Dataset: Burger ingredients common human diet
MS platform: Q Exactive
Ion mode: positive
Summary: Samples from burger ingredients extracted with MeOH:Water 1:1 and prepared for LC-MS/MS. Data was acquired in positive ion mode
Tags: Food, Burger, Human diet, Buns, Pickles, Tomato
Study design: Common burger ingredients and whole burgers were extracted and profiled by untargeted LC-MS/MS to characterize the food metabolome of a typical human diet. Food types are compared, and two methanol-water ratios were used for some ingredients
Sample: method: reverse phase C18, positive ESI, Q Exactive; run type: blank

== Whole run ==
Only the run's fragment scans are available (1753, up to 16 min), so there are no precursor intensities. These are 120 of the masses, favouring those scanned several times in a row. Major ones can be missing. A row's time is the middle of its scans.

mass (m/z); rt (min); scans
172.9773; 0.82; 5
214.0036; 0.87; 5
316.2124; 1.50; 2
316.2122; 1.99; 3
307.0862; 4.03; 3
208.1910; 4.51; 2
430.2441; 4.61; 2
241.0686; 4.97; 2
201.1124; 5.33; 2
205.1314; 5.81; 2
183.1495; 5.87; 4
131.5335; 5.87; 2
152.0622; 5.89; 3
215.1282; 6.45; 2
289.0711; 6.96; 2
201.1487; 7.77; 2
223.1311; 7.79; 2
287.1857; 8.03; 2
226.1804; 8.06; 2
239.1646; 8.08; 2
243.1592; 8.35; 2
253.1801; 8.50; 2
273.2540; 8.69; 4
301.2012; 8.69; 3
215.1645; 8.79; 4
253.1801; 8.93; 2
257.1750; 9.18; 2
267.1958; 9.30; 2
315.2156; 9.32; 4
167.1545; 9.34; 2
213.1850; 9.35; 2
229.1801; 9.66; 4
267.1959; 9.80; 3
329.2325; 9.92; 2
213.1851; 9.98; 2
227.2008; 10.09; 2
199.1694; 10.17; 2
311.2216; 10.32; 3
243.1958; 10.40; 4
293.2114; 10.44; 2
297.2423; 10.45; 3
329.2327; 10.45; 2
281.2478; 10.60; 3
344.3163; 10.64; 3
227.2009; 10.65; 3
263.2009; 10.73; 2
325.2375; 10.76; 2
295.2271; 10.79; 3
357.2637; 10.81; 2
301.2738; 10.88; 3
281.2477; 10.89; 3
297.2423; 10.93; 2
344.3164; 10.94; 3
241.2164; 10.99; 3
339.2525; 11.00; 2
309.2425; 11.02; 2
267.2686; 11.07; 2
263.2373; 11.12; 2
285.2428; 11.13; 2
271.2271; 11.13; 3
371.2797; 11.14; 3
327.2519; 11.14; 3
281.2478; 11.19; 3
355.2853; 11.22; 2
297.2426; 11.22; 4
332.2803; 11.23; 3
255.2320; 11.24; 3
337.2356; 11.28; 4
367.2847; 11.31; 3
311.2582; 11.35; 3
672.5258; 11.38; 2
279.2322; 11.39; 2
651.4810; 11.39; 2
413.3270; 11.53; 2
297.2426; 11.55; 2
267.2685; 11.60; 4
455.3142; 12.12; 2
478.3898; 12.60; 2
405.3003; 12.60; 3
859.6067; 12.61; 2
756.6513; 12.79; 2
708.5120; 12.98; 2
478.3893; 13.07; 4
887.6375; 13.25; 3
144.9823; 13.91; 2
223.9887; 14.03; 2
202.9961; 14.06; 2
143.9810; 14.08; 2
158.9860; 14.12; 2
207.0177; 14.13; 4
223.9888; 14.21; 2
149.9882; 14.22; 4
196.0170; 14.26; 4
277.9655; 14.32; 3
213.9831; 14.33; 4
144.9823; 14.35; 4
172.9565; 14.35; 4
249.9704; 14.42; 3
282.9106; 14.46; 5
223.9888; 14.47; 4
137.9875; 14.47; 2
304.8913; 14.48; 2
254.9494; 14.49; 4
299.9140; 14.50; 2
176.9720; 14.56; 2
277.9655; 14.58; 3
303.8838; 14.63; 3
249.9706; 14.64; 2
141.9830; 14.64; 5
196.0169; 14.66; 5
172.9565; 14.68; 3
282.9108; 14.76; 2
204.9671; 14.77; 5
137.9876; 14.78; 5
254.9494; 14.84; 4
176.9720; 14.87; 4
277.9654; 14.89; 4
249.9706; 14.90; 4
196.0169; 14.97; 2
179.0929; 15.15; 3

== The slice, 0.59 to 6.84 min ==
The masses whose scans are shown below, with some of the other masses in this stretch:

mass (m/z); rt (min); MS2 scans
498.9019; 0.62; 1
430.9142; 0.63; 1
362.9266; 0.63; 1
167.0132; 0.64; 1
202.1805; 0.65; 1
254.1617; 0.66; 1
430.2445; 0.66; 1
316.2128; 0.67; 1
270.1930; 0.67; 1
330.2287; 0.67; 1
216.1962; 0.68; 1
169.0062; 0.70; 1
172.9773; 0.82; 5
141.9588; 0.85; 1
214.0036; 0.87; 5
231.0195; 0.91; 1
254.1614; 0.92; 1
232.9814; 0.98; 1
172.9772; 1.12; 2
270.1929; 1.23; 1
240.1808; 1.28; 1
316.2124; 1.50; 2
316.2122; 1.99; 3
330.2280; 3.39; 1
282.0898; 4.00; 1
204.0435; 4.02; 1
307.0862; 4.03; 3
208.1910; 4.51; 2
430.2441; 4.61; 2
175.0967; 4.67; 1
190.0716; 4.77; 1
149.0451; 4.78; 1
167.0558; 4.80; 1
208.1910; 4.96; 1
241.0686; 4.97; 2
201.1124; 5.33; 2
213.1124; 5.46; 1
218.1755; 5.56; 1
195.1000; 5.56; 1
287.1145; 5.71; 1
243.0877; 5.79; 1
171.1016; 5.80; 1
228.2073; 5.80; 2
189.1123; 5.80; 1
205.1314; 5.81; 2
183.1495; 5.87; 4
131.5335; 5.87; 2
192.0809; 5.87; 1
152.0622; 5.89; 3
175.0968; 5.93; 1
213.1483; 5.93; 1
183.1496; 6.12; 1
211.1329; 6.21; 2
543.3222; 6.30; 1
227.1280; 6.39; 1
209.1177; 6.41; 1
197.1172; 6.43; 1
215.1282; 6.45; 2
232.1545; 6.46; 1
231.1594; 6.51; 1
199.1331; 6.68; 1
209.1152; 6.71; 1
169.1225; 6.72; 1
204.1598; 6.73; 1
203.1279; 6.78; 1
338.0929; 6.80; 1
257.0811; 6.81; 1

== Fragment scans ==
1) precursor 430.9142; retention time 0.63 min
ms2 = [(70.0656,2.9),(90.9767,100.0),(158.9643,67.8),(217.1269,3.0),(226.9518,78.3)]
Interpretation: Likely salt cluster ion.

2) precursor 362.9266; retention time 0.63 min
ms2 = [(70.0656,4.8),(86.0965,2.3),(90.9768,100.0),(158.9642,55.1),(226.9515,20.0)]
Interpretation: Likely salt cluster ion.

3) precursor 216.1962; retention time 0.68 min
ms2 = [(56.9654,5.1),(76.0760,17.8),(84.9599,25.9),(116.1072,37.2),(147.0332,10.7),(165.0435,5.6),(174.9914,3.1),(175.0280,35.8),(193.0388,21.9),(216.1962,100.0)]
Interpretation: Ion C12H26NO2+, likely [M+H]+ of C12H25NO2; structure open.

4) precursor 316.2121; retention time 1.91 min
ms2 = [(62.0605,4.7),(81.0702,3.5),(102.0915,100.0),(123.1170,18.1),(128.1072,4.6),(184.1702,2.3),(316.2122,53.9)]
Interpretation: Ion C16H30NO5+, likely [M+H]+ of C16H29NO5; structure open.
Peaks: 62.0605 C2H8NO+; 102.0915 C5H12NO+; 123.1170 C9H15+ (C7H15NO5 lost); 128.1072 C7H14NO+ (C9H16O4 lost); 316.2122 precursor
Ranked candidates for C16H29NO5 [M+H]+: COC(=O)CCC(=O)OCCN1C(C)(C)CC(O)CC1(C)C, p=0.11; CC1(C)CC(OC(=O)CCCC(=O)O)CC(C)(C)N1CCO (in silico), p=0.03; COC(=O)CCC(=O)OC1CC(C)(C)N(CCO)C(C)(C)C1 (in silico), p=0.03; other, p=0.83

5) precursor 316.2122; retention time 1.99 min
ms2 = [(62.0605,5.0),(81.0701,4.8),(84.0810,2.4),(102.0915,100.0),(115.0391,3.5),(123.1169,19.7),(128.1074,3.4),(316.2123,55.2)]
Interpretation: Ion C16H30NO5+, likely [M+H]+ of C16H29NO5; structure open.
Peaks: 62.0605 C2H8NO+; 81.0701 C6H9+; 102.0915 C5H12NO+; 123.1169 C9H15+ (C7H15NO5 lost); 316.2123 precursor
Ranked candidates for C16H29NO5 [M+H]+: COC(=O)CCC(=O)OCCN1C(C)(C)CC(O)CC1(C)C, p=0.11; CC1(C)CC(OC(=O)CCCC(=O)O)CC(C)(C)N1CCO (in silico), p=0.03; COC(=O)CCC(=O)OC1CC(C)(C)N(CCO)C(C)(C)C1 (in silico), p=0.03; other, p=0.83

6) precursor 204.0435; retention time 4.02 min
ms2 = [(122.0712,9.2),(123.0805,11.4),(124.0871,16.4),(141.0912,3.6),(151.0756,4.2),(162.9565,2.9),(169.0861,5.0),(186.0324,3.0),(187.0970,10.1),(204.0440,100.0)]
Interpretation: Ion formula probably C6H10N3O3S+. This scan alone may not settle the call.

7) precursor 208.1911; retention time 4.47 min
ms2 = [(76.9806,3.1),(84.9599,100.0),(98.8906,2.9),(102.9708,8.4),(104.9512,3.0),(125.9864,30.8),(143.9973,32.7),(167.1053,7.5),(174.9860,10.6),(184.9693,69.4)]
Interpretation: Likely inorganic or metal-containing ion.

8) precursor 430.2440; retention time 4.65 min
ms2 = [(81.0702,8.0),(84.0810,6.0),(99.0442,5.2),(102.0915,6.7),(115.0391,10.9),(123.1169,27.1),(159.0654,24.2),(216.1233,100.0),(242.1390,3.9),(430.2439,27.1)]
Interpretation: Composition C21H36NO8+; not identified further.
Peaks: 81.0702 C6H9+; 84.0810 C5H10N+; 99.0442 C5H7O2+; 102.0915 C5H12NO+; 115.0391 C5H7O3+; 123.1169 C9H15+; 159.0654 C7H11O4+; 216.1233 C10H18NO4+; 430.2439 precursor

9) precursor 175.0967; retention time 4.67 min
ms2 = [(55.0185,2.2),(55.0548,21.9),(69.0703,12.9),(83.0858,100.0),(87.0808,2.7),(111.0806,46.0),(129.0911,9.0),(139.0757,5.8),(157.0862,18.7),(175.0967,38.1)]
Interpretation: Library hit: Suberic acid; C8H14O4; [M+H]+; O=C(O)CCCCCCC(=O)O.
Peaks: 55.0185 C3H3O+ (C5H12O3 lost); 55.0548 C4H7+ (C4H8O4 lost); 69.0703 C5H9+ (C3H6O4 lost); 83.0858 C6H11+ (C2H4O4 lost); 87.0808 C5H11O+ (C3H4O3 lost); 111.0806 C7H11O+ (CH2O2 + H2O lost); 129.0911 C7H13O2+ (CH2O2 lost); 139.0757 C8H11O2+ (2 H2O lost); 157.0862 C8H13O3+ (H2O lost); 175.0967 precursor

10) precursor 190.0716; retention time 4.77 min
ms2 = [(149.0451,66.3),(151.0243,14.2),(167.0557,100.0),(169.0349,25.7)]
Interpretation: Likely siloxane background ion.

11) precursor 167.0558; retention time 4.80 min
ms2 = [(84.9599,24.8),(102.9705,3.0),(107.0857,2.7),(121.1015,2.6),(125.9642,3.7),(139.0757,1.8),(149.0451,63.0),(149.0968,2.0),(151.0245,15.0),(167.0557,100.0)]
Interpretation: Precursor loses H2O to 149.0451. Low-mass fragments fit 149.0451 C5H9O5+. No confident formula. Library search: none.

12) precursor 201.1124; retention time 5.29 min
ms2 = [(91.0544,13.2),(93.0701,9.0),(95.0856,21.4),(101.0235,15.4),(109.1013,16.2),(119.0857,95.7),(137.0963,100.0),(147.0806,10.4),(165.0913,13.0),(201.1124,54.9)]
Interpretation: Composition C10H17O4+; not identified further.
Peaks: 91.0544 C7H7+; 93.0701 C7H9+ (C3H8O4 lost); 95.0856 C7H11+ (C3H6O4 lost); 101.0235 C4H5O3+ (C6H12O lost); 109.1013 C8H13+ (C2H4O4 lost); 119.0857 C9H11+; 137.0963 C9H13O+ (CH2O2 + H2O lost); 147.0806 C10H11O+ (3 H2O lost); 165.0913 C10H13O2+ (2 H2O lost); 201.1124 precursor

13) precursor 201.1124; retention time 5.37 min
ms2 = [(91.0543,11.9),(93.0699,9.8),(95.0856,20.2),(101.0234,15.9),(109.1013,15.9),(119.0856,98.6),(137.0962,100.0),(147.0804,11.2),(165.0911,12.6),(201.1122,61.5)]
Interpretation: Composition C10H17O4+; not identified further.
Peaks: 91.0543 C7H7+; 93.0699 C7H9+ (C3H8O4 lost); 95.0856 C7H11+ (C3H6O4 lost); 101.0234 C4H5O3+ (C6H12O lost); 109.1013 C8H13+ (C2H4O4 lost); 119.0856 C9H11+; 137.0962 C9H13O+ (CH2O2 + H2O lost); 147.0804 C10H11O+ (3 H2O lost); 165.0911 C10H13O2+ (2 H2O lost); 201.1122 precursor

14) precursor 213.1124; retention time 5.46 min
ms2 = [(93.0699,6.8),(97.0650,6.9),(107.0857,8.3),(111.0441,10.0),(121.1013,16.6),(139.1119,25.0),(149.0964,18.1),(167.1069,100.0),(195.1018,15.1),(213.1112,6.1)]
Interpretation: Ion C11H17O4+, likely [M+H]+ of C11H16O4; structure open.
Peaks: 93.0699 C7H9+ (C4H8O4 lost); 97.0650 C6H9O+ (C5H8O3 lost); 107.0857 C8H11+ (C3H6O4 lost); 111.0441 C6H7O2+ (C5H10O2 lost); 139.1119 C9H15O+ (C2H2O3 lost); 149.0964 C10H13O+ (CH2O2 + H2O lost); 167.1069 C10H15O2+ (CH2O2 lost); 195.1018 C11H15O3+ (H2O lost); 213.1112 precursor
Ranked candidates for C11H16O4 [M+H]+: 3,4-Methyleneazelaic acid, C=C(CCCCC(=O)O)C(=C)CC(=O)O, p=0.10; other, p=0.90

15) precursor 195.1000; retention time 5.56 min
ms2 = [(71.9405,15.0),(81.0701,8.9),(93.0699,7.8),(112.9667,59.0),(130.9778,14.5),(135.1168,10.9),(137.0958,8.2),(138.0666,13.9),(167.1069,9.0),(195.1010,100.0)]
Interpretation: Low-mass fragments fit 167.1069 C10H15O2+, 138.0666 C6H8N3O+, 137.0958 C9H13O+, 135.1168 C10H15+, 93.0699 C7H9+, 81.0701 C6H9+. No confident formula. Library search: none.

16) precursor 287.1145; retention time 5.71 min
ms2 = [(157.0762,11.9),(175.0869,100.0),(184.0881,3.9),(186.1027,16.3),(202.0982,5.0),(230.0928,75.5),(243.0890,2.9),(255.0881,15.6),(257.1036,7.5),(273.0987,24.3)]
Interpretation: Ion C14H15N4O3+, likely [M+H]+ of C14H14N4O3; structure open. Likely class: Pteridines and derivatives.
Peaks: 157.0762 C10H9N2+ (C4H6N2O3 lost); 175.0869 C10H11N2O+ (C4H4N2O2 lost); 186.1027 C11H12N3+ (C3H3NO3 lost); 202.0982 C11H12N3O+ (C3H3NO2 lost); 230.0928 C12H12N3O2+ (C2H3NO lost); 255.0881 C13H11N4O2+ (CH4O lost); 257.1036 C13H13N4O2+ (CH2O lost); 273.0987 C13H13N4O3+ (CH2 lost)
Ranked candidates for C14H14N4O3 [M+H]+: 10-(methoxymethyl)-7,8-dimethylbenzo[g]pteridine-2,4-dione, COCn1c2nc(=O)[nH]c(=O)c-2nc2cc(C)c(C)cc21, p=0.32; 10-(2-hydroxyethyl)-7,8-dimethylbenzo[g]pteridine-2,4-dione, Cc1cc2nc3c(=O)[nH]c(=O)nc-3n(CCO)c2cc1C, p=0.08; COCn1c(=O)nc(O)c2nc3cc(C)c(C)cc3nc21 (in silico), p=0.04; Cc1cc2c(cc1C)[n+]([O-])c1c(=O)n(C)c(=O)nc-1n2C, p=0.03; other, p=0.53

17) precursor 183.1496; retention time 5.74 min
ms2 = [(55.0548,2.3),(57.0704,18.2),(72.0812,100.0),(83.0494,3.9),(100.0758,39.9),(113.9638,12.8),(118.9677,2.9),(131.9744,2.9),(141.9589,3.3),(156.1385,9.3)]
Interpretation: Composition C10H19N2O+; not identified further.
Peaks: 57.0704 C4H9+ (C6H10N2O lost); 72.0812 C4H10N+ (C6H9NO lost); 100.0758 C5H10NO+ (C5H9N lost); 156.1385 C9H18NO+ (HCN lost)

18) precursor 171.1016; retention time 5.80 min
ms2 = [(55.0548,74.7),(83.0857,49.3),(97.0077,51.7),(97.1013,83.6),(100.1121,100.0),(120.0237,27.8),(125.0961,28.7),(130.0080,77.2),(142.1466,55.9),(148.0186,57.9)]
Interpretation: Composition C9H15O3+; not identified further. This scan alone may not settle the call. Much of the strong signal is not assigned to this ion.

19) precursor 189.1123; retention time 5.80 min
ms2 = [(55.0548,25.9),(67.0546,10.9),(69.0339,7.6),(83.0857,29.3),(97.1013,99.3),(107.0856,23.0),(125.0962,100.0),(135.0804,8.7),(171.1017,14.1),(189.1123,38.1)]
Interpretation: Neutral formula C9H16O4 ([M+H]+); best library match Azelaic acid, SMILES O=C(O)CCCCCCCC(=O)O. Lipid shorthand: FA 9:1;O2.
Peaks: 55.0548 C4H7+ (C5H10O4 lost); 67.0546 C5H7+ (C4H10O4 lost); 69.0339 C4H5O+ (C5H12O3 lost); 83.0857 C6H11+ (C3H6O4 lost); 97.1013 C7H13+ (C2H4O4 lost); 107.0856 C8H11+; 125.0962 C8H13O+ (CH2O2 + H2O lost); 135.0804 C9H11O+ (3 H2O lost); 171.1017 C9H15O3+ (H2O lost); 189.1123 precursor

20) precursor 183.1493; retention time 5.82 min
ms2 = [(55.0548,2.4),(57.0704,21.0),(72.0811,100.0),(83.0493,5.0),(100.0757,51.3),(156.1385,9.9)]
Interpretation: Composition C10H19N2O+; not identified further.
Peaks: 57.0704 C4H9+ (C6H10N2O lost); 72.0811 C4H10N+ (C6H9NO lost); 83.0493 C5H7O+ (C5H12N2 lost); 100.0757 C5H10NO+ (C5H9N lost); 156.1385 C9H18NO+ (HCN lost)

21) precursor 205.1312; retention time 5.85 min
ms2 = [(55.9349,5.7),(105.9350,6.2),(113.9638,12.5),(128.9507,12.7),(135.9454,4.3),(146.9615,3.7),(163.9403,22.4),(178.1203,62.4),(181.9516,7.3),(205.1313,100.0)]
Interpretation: Composition C10H18N2NaO+; not identified further. This ion alone may not settle the call.
Peaks: 178.1203 C9H17NNaO+ (HCN lost); 205.1313 precursor

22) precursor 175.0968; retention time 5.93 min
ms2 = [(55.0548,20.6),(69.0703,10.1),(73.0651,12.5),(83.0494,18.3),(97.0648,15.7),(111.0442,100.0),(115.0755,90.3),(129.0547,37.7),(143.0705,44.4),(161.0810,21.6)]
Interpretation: Likely Dimethyl adipate, COC(=O)CCCCC(=O)OC (C8H14O4, [M+H]+).
Peaks: 55.0548 C4H7+ (C4H8O4 lost); 69.0703 C5H9+ (C3H6O4 lost); 73.0651 C4H9O+ (C4H6O3 lost); 83.0494 C5H7O+ (C3H8O3 lost); 97.0648 C6H9O+ (C2H6O3 lost); 111.0442 C6H7O2+; 115.0755 C6H11O2+ from *CCCCC(=O)OC; 129.0547 C6H9O3+ (C2H6O lost); 143.0705 C7H11O3+ (CH4O lost); 161.0810 C7H13O4+ (CH2 lost)
Ranked candidates for C8H14O4 [M+H]+: Dimethyl adipate, COC(=O)CCCCC(=O)OC, p=0.75; other, p=0.25

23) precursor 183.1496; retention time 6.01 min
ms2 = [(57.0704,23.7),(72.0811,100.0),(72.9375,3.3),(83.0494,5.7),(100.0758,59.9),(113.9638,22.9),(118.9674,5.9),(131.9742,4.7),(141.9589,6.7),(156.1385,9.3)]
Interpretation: Composition C10H19N2O+; not identified further.
Peaks: 57.0704 C4H9+ (C6H10N2O lost); 72.0811 C4H10N+ (C6H9NO lost); 83.0494 C5H7O+ (C5H12N2 lost); 100.0758 C5H10NO+ (C5H9N lost); 156.1385 C9H18NO+ (HCN lost)

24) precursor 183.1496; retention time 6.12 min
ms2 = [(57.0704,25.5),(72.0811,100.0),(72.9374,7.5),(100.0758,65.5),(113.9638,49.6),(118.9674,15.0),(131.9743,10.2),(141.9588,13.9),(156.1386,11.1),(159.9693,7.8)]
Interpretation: Composition C10H19N2O+; not identified further.
Peaks: 57.0704 C4H9+ (C6H10N2O lost); 72.0811 C4H10N+ (C6H9NO lost); 100.0758 C5H10NO+ (C5H9N lost); 156.1386 C9H18NO+ (HCN lost)

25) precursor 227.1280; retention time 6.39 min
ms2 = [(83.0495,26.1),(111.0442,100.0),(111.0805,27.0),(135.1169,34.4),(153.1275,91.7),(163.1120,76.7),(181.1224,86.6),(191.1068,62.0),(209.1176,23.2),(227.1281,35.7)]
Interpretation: Composition C12H19O4+; not identified further.
Peaks: 83.0495 C5H7O+ (C7H12O3 lost); 111.0442 C6H7O2+ (C6H12O2 lost); 111.0805 C7H11O+ (C5H8O3 lost); 135.1169 C10H15+ (C2H4O4 lost); 153.1275 C10H17O+ (C2H2O3 lost); 163.1120 C11H15O+ (CH2O2 + H2O lost); 181.1224 C11H17O2+ (CH2O2 lost); 191.1068 C12H15O2+ (2 H2O lost); 209.1176 C12H17O3+ (H2O lost); 227.1281 precursor

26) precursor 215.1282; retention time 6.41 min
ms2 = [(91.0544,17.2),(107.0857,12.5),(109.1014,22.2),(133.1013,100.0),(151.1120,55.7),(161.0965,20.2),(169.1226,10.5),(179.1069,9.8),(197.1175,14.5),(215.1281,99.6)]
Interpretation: Composition C11H19O4+; not identified further.
Peaks: 91.0544 C7H7+; 107.0857 C8H11+ (C3H8O4 lost); 109.1014 C8H13+ (C3H6O4 lost); 133.1013 C10H13+; 151.1120 C10H15O+ (CH2O2 + H2O lost); 161.0965 C11H13O+ (3 H2O lost); 169.1226 C10H17O2+ (CH2O2 lost); 179.1069 C11H15O2+ (2 H2O lost); 197.1175 C11H17O3+ (H2O lost); 215.1281 precursor

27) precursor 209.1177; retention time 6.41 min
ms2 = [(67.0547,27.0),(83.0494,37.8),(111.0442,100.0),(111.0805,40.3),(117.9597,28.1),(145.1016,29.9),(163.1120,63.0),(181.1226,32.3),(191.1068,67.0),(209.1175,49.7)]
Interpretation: Composition C12H17O3+; not identified further.
Peaks: 67.0547 C5H7+ (C7H10O3 lost); 83.0494 C5H7O+ (C7H10O2 lost); 111.0442 C6H7O2+ (C6H10O lost); 111.0805 C7H11O+ (C5H6O2 lost); 145.1016 C11H13+ (CH2O2 + H2O lost); 163.1120 C11H15O+ (CH2O2 lost); 181.1226 C11H17O2+ (CO lost); 191.1068 C12H15O2+ (H2O lost); 209.1175 precursor

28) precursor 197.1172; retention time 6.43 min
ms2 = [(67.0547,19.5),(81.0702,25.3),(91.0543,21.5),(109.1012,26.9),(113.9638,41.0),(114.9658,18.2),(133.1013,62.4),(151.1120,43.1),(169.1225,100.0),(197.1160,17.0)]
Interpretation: Composition C11H17O3+; not identified further.
Peaks: 67.0547 C5H7+ (C6H10O3 lost); 81.0702 C6H9+ (C5H8O3 lost); 91.0543 C7H7+ (C4H10O3 lost); 109.1012 C8H13+ (C3H4O3 lost); 133.1013 C10H13+ (CH2O2 + H2O lost); 151.1120 C10H15O+ (CH2O2 lost); 169.1225 C10H17O2+ (CO lost); 197.1160 precursor

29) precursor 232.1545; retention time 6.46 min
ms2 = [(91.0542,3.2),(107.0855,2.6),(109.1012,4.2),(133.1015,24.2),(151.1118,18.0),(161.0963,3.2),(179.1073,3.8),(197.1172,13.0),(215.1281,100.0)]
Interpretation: Composition C11H22NO4+; not identified further.
Peaks: 109.1012 C8H13+ (C3H9NO4 lost); 133.1015 C10H13+; 151.1118 C10H15O+; 197.1172 C11H17O3+ (H2O + NH3 lost); 215.1281 C11H19O4+ (NH3 lost)

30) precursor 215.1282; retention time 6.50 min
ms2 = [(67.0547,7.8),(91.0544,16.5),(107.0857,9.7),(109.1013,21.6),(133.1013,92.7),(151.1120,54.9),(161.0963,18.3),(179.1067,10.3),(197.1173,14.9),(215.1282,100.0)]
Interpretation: Composition C11H19O4+; not identified further.
Peaks: 67.0547 C5H7+ (C6H12O4 lost); 91.0544 C7H7+; 107.0857 C8H11+ (C3H8O4 lost); 109.1013 C8H13+ (C3H6O4 lost); 133.1013 C10H13+; 151.1120 C10H15O+ (CH2O2 + H2O lost); 161.0963 C11H13O+ (3 H2O lost); 179.1067 C11H15O2+ (2 H2O lost); 197.1173 C11H17O3+ (H2O lost); 215.1282 precursor

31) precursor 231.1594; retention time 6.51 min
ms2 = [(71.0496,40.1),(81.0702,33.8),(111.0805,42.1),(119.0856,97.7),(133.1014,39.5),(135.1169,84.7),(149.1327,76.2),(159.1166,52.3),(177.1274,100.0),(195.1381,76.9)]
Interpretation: Ion C12H23O4+, likely [M+H]+ of C12H22O4; structure open.
Peaks: 71.0496 C4H7O+ (C8H16O3 lost); 81.0702 C6H9+ (C6H14O4 lost); 111.0805 C7H11O+ (C5H12O3 lost); 119.0856 C9H11+; 133.1014 C10H13+; 135.1169 C10H15+; 149.1327 C11H17+; 159.1166 C12H15+; 177.1274 C12H17O+ (3 H2O lost); 195.1381 C12H19O2+ (2 H2O lost)

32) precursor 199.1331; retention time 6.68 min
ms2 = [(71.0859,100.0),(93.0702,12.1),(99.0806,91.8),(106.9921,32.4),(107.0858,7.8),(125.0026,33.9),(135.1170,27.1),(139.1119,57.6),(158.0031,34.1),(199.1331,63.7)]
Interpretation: Composition C11H19O3+; not identified further.
Peaks: 71.0859 C5H11+ (C6H8O3 lost); 93.0702 C7H9+ (C4H10O3 lost); 99.0806 C6H11O+ (C5H8O2 lost); 107.0858 C8H11+ (C3H8O3 lost); 135.1170 C10H15+ (CH2O2 + H2O lost); 139.1119 C9H15O+ (C2H4O2 lost); 199.1331 precursor

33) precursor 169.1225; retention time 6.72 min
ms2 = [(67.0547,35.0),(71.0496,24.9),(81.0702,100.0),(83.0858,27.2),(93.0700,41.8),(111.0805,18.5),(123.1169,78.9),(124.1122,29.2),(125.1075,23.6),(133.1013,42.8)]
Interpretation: Composition C10H17O2+; not identified further.
Peaks: 67.0547 C5H7+ (C5H10O2 lost); 71.0496 C4H7O+ (C6H10O lost); 81.0702 C6H9+ (C4H8O2 lost); 83.0858 C6H11+ (C4H6O2 lost); 93.0700 C7H9+ (C3H8O2 lost); 111.0805 C7H11O+ (C3H6O lost); 123.1169 C9H15+ (CH2O2 lost); 133.1013 C10H13+ (2 H2O lost)

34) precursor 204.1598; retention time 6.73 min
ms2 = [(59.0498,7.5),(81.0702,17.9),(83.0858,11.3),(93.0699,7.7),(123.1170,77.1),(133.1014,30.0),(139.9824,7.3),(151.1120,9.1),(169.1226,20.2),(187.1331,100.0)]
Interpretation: Composition C10H22NO3+; not identified further.
Peaks: 59.0498 C3H7O+ (C7H15NO2 lost); 81.0702 C6H9+; 83.0858 C6H11+ (C4H11NO3 lost); 93.0699 C7H9+; 123.1170 C9H15+; 133.1014 C10H13+; 151.1120 C10H15O+ (2 H2O + NH3 lost); 169.1226 C10H17O2+ (H2O + NH3 lost); 187.1331 C10H19O3+ (NH3 lost)

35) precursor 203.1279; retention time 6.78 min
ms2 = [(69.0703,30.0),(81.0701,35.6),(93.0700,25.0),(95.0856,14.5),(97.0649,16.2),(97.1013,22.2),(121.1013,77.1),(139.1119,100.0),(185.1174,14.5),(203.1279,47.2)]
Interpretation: Putatively Sebacic acid (C10H18O4, [M+H]+): O=C(O)CCCCCCCCC(=O)O In shorthand, FA 10:1;O2.
Peaks: 69.0703 C5H9+ (C5H10O4 lost); 81.0701 C6H9+ (C4H10O4 lost); 93.0700 C7H9+; 95.0856 C7H11+ (C3H8O4 lost); 97.0649 C6H9O+ (C4H10O3 lost); 97.1013 C7H13+ (C3H6O4 lost); 139.1119 C9H15O+ (CH2O2 + H2O lost); 203.1279 precursor

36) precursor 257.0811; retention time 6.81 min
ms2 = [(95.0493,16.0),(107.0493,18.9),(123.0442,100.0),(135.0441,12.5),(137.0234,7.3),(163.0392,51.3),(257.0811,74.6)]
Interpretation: Level 2: Dihydrodaidzein | C15H12O4 | [M+H]+ | c1cc(O)cc2c1C(=O)C(c1ccc(O)cc1)CO2.
Peaks: 95.0493 C6H7O+ from *c1ccc(O)cc1; 107.0493 C7H7O+ (C8H6O3 lost); 123.0442 C7H7O2+ (C8H6O2 lost); 135.0441 C8H7O2+ (C7H6O2 lost); 137.0234 C7H5O3+ (C8H8O lost); 163.0392 C9H7O3+ from *C1COc2cc(O)ccc2C1=O; 257.0811 precursor

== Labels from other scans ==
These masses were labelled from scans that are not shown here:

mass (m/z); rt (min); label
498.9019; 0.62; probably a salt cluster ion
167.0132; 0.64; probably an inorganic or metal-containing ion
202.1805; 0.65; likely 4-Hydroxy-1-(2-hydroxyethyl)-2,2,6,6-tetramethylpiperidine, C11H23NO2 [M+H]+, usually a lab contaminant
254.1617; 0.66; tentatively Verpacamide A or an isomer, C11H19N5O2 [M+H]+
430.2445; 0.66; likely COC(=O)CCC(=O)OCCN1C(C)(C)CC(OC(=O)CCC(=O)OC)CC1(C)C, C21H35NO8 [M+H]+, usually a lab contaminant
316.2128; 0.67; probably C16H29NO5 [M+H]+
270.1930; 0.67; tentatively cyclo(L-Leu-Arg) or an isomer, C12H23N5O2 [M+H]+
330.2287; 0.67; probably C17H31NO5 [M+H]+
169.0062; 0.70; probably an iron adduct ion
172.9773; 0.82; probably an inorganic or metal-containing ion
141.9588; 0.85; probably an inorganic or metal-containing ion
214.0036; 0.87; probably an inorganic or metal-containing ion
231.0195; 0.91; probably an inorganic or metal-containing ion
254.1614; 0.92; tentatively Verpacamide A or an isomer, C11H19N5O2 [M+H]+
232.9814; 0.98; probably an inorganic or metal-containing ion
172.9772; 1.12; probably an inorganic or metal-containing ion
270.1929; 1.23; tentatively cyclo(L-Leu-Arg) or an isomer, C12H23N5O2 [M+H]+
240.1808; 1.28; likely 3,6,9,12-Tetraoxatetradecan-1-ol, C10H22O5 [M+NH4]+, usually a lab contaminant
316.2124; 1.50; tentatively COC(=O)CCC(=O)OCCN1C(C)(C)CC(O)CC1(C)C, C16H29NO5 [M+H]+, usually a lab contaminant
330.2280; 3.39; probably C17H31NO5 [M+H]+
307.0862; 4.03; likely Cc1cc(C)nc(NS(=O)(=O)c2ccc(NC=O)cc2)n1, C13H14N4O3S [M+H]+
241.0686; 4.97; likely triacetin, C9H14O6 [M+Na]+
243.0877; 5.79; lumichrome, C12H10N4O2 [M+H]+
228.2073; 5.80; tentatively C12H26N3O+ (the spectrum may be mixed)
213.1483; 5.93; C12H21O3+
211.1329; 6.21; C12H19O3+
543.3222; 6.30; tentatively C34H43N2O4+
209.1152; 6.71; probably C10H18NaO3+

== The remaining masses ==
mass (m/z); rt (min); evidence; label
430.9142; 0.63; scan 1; probably a salt cluster ion
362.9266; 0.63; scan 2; probably a salt cluster ion
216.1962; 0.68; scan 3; probably C12H25NO2 [M+H]+
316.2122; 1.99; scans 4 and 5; probably C16H29NO5 [M+H]+
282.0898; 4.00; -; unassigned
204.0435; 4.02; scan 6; tentatively C6H10N3O3S+
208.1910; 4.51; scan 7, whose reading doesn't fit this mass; unassigned
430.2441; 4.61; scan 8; C21H36NO8+
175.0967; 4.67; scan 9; putatively Suberic acid, C8H14O4 [M+H]+
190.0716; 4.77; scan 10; probably a siloxane background ion
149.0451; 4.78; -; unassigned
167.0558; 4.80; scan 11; unassigned
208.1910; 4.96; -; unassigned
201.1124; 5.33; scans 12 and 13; C10H17O4+
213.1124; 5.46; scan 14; probably C11H16O4 [M+H]+
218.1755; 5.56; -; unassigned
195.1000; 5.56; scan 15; unassigned
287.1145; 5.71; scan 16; probably C14H14N4O3 [M+H]+
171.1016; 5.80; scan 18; probably C9H15O3+ (the spectrum may be mixed)
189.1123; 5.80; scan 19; putatively Azelaic acid, C9H16O4 [M+H]+
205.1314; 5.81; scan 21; probably C10H18N2NaO+
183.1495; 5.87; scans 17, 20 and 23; C10H19N2O+
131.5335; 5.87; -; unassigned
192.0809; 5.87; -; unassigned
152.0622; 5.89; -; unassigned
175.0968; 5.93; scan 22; likely Dimethyl adipate, C8H14O4 [M+H]+, usually a lab contaminant
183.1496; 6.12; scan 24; C10H19N2O+
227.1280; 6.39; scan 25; C12H19O4+
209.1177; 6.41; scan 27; C12H17O3+
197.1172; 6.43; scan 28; C11H17O3+
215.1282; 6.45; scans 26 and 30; C11H19O4+
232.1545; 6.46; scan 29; C11H22NO4+
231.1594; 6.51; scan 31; probably C12H22O4 [M+H]+
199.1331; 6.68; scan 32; C11H19O3+
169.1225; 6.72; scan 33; C10H17O2+
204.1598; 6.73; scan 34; C10H22NO3+
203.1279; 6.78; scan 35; putatively Sebacic acid, C10H18O4 [M+H]+
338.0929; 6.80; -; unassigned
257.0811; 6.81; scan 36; putatively Dihydrodaidzein, C15H12O4 [M+H]+